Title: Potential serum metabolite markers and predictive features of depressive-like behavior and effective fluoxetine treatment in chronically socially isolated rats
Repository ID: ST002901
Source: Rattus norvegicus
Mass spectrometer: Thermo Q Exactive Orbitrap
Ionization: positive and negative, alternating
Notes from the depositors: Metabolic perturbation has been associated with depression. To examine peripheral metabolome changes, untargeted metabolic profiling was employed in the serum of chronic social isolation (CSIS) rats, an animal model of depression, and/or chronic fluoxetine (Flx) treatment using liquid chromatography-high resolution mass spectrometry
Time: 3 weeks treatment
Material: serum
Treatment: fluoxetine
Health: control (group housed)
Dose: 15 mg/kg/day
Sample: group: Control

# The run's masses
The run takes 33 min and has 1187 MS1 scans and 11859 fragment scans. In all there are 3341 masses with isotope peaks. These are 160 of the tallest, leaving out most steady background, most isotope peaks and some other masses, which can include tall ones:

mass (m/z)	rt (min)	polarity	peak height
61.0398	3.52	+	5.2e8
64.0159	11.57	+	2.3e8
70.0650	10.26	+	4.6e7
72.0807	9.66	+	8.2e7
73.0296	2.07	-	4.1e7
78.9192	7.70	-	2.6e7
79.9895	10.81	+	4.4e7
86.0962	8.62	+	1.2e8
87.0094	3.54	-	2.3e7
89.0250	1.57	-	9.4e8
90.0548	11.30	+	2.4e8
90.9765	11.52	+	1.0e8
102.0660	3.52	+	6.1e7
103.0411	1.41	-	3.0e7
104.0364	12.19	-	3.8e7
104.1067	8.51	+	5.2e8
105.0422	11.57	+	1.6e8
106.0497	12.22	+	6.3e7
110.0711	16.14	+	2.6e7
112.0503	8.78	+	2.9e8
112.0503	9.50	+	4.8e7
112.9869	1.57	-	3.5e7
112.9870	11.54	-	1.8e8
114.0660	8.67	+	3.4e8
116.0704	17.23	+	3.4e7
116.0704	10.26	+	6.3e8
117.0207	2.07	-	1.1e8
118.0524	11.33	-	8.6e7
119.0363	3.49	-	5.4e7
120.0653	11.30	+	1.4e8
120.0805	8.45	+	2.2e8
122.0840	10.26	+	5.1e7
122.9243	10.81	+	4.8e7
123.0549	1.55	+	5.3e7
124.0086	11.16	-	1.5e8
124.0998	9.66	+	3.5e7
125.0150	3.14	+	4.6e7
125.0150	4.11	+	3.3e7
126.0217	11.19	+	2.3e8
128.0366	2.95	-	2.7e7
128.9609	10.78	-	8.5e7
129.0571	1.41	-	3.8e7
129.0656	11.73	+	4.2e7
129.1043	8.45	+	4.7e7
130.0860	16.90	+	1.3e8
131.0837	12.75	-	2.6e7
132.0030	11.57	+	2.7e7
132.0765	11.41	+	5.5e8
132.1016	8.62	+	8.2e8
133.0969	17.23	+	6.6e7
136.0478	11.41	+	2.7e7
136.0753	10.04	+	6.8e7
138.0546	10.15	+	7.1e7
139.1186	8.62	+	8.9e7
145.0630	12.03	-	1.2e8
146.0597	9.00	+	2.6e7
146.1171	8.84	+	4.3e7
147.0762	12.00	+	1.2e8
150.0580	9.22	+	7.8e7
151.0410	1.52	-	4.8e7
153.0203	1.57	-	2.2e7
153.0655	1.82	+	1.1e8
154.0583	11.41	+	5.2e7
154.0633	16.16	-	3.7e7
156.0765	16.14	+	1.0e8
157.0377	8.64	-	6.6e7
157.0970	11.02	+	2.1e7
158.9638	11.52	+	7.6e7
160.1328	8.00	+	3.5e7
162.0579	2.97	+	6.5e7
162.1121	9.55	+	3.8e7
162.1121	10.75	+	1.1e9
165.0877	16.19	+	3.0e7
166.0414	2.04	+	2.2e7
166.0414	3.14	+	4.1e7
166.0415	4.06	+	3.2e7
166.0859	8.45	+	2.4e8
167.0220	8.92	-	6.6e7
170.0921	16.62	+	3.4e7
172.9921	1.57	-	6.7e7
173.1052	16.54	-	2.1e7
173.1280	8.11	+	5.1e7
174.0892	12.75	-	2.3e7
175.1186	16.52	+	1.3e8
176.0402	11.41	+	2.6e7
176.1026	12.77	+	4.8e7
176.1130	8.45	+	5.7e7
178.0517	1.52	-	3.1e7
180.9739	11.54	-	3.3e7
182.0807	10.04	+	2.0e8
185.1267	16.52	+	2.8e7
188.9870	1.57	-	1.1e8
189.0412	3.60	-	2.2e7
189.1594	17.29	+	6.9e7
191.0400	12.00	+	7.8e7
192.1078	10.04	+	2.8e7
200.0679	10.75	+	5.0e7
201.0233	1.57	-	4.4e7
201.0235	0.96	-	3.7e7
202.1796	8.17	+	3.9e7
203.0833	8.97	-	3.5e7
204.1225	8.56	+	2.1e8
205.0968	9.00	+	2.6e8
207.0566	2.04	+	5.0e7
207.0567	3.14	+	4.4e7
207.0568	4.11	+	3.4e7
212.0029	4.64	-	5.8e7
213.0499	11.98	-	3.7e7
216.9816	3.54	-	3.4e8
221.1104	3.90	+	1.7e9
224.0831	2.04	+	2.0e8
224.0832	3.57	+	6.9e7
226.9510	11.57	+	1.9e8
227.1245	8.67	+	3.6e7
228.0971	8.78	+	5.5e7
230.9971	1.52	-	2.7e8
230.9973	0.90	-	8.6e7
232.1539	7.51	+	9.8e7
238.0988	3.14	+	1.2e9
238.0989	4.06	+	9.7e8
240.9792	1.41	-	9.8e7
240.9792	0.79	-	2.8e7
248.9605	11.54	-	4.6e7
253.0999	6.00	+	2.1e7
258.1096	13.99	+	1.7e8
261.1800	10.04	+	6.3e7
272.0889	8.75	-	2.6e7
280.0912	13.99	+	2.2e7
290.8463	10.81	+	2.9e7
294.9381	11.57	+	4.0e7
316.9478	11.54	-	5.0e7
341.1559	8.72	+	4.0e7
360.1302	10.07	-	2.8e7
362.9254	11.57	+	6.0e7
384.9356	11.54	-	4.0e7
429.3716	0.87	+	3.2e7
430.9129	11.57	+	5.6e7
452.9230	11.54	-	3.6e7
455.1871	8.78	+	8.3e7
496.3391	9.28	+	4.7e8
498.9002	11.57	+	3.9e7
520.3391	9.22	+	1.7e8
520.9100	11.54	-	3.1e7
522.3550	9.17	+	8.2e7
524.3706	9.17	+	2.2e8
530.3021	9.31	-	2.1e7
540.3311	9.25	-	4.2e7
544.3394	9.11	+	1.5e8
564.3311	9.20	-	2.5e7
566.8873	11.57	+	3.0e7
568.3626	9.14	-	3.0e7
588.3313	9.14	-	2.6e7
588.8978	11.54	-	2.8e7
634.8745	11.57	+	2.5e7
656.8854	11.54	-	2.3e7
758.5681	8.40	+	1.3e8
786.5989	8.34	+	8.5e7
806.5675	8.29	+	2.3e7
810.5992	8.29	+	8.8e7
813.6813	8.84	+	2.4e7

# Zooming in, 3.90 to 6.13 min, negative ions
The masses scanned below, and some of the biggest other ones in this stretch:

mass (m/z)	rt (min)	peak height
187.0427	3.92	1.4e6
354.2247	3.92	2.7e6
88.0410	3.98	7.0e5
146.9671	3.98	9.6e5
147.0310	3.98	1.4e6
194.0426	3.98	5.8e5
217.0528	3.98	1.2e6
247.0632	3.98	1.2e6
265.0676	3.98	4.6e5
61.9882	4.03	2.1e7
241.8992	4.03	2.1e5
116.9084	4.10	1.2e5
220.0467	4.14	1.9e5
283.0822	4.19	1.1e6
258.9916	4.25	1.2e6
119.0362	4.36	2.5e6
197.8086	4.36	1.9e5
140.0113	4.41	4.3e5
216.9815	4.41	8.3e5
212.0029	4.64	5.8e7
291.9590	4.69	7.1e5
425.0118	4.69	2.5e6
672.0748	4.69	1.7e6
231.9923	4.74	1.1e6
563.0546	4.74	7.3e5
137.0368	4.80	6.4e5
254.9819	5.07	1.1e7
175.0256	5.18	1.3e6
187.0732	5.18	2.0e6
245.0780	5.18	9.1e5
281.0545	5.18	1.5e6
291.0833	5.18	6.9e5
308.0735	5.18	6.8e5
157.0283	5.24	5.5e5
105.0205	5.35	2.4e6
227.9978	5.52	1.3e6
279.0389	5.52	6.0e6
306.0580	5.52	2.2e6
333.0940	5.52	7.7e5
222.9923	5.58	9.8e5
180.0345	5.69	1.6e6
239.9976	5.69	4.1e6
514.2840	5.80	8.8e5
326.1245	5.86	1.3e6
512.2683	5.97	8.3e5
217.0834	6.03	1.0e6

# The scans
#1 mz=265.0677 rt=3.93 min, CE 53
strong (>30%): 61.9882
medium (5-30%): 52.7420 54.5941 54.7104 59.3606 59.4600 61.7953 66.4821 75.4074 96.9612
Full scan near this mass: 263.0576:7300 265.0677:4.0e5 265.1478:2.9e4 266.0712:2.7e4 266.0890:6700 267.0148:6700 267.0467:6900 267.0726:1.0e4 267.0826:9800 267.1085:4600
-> Mass differences fit C8H13NO5 to 61.9882. Tentative composition C8H13N2O8-. A better scan would help confirm this. (p = 0.80)

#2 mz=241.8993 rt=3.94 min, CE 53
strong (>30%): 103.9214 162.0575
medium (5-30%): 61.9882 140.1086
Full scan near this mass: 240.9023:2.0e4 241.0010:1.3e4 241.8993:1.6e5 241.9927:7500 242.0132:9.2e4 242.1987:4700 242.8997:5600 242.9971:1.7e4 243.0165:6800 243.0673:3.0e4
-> Likely inorganic or metal-containing ion. A better scan would help confirm this. (p = 0.77)

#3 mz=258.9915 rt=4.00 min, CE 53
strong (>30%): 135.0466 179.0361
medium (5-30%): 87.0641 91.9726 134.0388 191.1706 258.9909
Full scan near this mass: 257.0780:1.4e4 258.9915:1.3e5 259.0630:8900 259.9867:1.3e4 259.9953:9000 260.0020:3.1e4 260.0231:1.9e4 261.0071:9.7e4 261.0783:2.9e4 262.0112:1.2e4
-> Mass differences fit SO3 to 179.0361. Tentative composition C9H7O7S-. The call may need more than this one scan.

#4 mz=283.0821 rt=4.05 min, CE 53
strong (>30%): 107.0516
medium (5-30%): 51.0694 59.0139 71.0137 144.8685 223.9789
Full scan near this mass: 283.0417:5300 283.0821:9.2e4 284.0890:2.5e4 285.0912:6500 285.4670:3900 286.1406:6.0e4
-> Mass differences fit C6H8O6 to 107.0516. Assigned product ions: 71.0137 C3H3O2-, 59.0139 C2H3O2-. Ion C13H15O7-, likely [M-H]- of C13H16O7; structure open.

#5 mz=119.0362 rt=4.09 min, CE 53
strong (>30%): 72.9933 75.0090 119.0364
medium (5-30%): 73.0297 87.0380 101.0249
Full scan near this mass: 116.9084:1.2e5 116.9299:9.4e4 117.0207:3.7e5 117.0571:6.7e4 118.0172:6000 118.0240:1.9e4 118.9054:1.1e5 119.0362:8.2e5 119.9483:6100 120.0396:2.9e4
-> No annotation.

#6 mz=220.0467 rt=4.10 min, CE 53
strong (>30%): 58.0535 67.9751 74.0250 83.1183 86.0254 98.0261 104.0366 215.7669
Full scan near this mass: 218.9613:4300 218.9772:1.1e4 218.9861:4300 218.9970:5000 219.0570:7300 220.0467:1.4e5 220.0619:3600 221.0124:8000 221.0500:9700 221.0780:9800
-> Tentative composition C7H10NO7-. A better scan would help confirm this.

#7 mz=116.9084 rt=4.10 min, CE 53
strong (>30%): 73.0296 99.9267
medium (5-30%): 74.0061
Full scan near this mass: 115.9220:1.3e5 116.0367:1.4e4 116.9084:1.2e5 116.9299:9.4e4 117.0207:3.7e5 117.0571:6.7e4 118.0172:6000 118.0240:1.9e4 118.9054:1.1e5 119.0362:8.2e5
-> Likely inorganic or metal-containing ion. A better scan would help confirm this. (p = 0.78) The spectrum may be mixed.

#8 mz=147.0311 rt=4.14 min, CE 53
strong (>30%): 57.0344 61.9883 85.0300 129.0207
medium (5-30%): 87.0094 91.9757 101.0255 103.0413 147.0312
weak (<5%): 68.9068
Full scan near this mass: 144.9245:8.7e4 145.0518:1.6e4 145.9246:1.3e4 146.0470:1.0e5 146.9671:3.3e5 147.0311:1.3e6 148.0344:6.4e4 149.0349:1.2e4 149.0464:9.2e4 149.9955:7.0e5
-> Mass differences fit H2O to 129.0207, CO2 to 103.0413, CH2O2 to 101.0255, C2H4O2 to 87.0094. Fragment formulas: 103.0413 C4H7O3-, 101.0255 C4H5O3-, 85.0300 C4H5O2-, 57.0344 C3H5O-. The ion is C5H7O5-.

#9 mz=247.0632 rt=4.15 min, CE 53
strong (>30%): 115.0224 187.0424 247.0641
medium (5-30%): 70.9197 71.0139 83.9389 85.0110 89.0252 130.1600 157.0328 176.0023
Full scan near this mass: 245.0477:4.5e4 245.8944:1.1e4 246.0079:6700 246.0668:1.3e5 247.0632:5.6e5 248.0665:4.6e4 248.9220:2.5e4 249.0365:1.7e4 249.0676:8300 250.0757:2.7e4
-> Mass differences fit C2H4O2 to 187.0424, C5H8O4 to 115.0224, C6H10O5 to 85.0110.

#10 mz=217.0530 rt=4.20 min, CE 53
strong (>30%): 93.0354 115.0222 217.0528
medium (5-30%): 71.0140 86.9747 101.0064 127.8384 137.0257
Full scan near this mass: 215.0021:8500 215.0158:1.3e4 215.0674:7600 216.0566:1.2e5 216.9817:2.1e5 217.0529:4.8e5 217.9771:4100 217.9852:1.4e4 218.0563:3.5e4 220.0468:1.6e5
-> Formula candidates: C9H13O4S- 0.36.

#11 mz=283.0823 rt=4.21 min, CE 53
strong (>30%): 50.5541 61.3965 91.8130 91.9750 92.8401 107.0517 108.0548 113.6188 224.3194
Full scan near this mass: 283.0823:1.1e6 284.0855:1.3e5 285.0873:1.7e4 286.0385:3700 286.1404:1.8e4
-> Mass differences fit C6H8O6 to 107.0517. Tentative composition C13H15O7-. A better scan would help confirm this. Some main peaks are unassigned, so the spectrum may be mixed.

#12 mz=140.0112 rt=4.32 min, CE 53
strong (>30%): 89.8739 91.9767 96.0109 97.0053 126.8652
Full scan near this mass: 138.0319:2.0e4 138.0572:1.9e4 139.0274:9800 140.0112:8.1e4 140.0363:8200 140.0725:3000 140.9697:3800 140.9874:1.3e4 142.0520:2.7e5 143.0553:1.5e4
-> Mass differences fit HNCO to 97.0053. Tentative composition C2H7NO4P-. A better scan would help confirm this. Some main peaks are unassigned, so the spectrum may be mixed.

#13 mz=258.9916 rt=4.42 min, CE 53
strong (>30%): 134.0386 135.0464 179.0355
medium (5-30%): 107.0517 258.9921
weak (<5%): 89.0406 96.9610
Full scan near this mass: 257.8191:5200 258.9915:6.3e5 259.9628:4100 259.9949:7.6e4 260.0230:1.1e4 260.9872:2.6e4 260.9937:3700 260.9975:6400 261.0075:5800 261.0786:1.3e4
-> Mass differences fit SO3 to 179.0355. Tentative composition C9H7O7S-. The call may need more than this one scan. (p = 0.67).
Ranked candidates for C9H8O7S [M-H]-: caffeic acid 3-sulfate, O=C(O)C=Cc1ccc(O)c(OS(=O)(=O)O)c1, p=0.08; Caffeic acid 4-O-sulfate, O=C(O)C=Cc1ccc(OS(=O)(=O)O)c(O)c1, p=0.07; not listed, p=0.85

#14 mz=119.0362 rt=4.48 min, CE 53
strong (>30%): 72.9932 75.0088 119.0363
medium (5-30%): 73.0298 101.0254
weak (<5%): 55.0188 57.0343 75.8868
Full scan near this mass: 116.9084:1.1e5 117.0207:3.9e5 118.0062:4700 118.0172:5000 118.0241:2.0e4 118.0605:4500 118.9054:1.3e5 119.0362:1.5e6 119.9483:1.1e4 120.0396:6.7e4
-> Mass differences fit H2O to 101.0254.

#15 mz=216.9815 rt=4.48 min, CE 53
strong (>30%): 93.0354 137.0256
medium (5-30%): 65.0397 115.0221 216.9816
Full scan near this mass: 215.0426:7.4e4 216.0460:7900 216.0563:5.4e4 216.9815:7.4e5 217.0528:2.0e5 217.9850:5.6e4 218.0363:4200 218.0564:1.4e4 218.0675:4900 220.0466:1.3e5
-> Mass differences fit SO3 to 137.0256. Tentative composition C7H5O6S-. (p = 0.80).
Ranked candidates for C7H6O6S [M-H]-: 4-Hydroxybenzoic acid sulfate, O=C(O)c1ccc(OS(=O)(=O)O)cc1, p=0.11; 3-Hydroxybenzoic acid sulfate, O=C(O)c1cccc(OS(=O)(=O)O)c1, p=0.10; not listed, p=0.79

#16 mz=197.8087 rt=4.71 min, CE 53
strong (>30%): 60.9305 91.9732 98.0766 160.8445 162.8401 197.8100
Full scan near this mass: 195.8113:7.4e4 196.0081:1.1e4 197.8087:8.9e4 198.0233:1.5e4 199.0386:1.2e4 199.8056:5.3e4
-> Likely inorganic or metal-containing ion. (p = 0.65)

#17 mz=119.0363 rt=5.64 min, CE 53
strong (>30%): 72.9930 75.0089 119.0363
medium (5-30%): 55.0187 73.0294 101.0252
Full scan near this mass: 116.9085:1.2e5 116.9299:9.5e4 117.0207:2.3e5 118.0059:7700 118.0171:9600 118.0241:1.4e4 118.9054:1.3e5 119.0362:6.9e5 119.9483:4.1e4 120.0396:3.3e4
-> Mass differences fit H2O to 101.0252.

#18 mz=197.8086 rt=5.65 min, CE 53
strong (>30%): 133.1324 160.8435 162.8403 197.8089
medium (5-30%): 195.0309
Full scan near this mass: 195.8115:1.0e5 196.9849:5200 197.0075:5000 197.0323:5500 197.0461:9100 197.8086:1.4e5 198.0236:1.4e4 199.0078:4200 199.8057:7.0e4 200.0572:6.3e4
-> Likely inorganic or metal-containing ion. (p = 0.65)

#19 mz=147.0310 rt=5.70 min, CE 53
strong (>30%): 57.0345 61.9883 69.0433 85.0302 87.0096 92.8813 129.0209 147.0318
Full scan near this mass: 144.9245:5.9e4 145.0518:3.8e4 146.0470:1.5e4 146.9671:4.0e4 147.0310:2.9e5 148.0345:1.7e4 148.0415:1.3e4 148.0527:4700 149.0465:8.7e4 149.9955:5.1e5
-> Mass differences fit H2O to 129.0209, C2H4O2 to 87.0096. Assigned product ions: 87.0096 C3H3O3-, 85.0302 C4H5O2-, 57.0345 C3H5O-. The ion is C5H7O5-.

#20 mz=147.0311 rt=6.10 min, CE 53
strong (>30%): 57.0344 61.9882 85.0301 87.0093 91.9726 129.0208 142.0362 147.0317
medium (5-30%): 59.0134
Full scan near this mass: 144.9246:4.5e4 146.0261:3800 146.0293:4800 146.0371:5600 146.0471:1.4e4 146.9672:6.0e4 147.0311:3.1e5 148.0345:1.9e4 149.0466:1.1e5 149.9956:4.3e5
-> Mass differences fit H2O to 129.0208. Peaks explained: 87.0093 C3H3O3-, 85.0301 C4H5O2-, 57.0344 C3H5O-. The ion is C5H7O5-. (p = 0.92)

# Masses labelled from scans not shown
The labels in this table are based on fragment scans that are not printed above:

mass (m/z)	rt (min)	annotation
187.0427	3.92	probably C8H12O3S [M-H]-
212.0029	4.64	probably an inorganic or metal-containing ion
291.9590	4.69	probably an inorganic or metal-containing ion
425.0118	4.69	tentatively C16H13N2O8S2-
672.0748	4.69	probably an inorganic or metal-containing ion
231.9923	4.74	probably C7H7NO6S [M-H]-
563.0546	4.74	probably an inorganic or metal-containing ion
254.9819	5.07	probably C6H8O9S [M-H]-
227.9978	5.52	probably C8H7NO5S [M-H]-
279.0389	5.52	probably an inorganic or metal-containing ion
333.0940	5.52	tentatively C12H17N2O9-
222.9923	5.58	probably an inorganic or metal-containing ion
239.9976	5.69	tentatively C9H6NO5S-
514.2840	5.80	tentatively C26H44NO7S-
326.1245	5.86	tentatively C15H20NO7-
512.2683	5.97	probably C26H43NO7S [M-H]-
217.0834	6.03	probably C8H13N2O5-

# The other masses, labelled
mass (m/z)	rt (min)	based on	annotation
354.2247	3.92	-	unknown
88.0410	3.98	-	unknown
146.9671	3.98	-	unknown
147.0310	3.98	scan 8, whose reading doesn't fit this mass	unknown
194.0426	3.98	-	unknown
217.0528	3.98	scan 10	unknown
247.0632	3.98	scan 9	unknown
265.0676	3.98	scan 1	tentatively C8H13N2O8-
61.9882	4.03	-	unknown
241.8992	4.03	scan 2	probably an inorganic or metal-containing ion
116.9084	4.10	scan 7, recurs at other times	probably an inorganic or metal-containing ion (perhaps background, or a peak's tail)
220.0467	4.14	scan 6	tentatively C7H10NO7-
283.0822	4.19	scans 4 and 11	probably C13H16O7 [M-H]-
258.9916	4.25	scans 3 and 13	tentatively C9H7O7S-
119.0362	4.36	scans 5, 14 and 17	unknown
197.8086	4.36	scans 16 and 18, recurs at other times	probably an inorganic or metal-containing ion (perhaps background, or a peak's tail)
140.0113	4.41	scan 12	tentatively C2H7NO4P- (the spectrum may be mixed)
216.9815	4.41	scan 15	tentatively C7H5O6S-
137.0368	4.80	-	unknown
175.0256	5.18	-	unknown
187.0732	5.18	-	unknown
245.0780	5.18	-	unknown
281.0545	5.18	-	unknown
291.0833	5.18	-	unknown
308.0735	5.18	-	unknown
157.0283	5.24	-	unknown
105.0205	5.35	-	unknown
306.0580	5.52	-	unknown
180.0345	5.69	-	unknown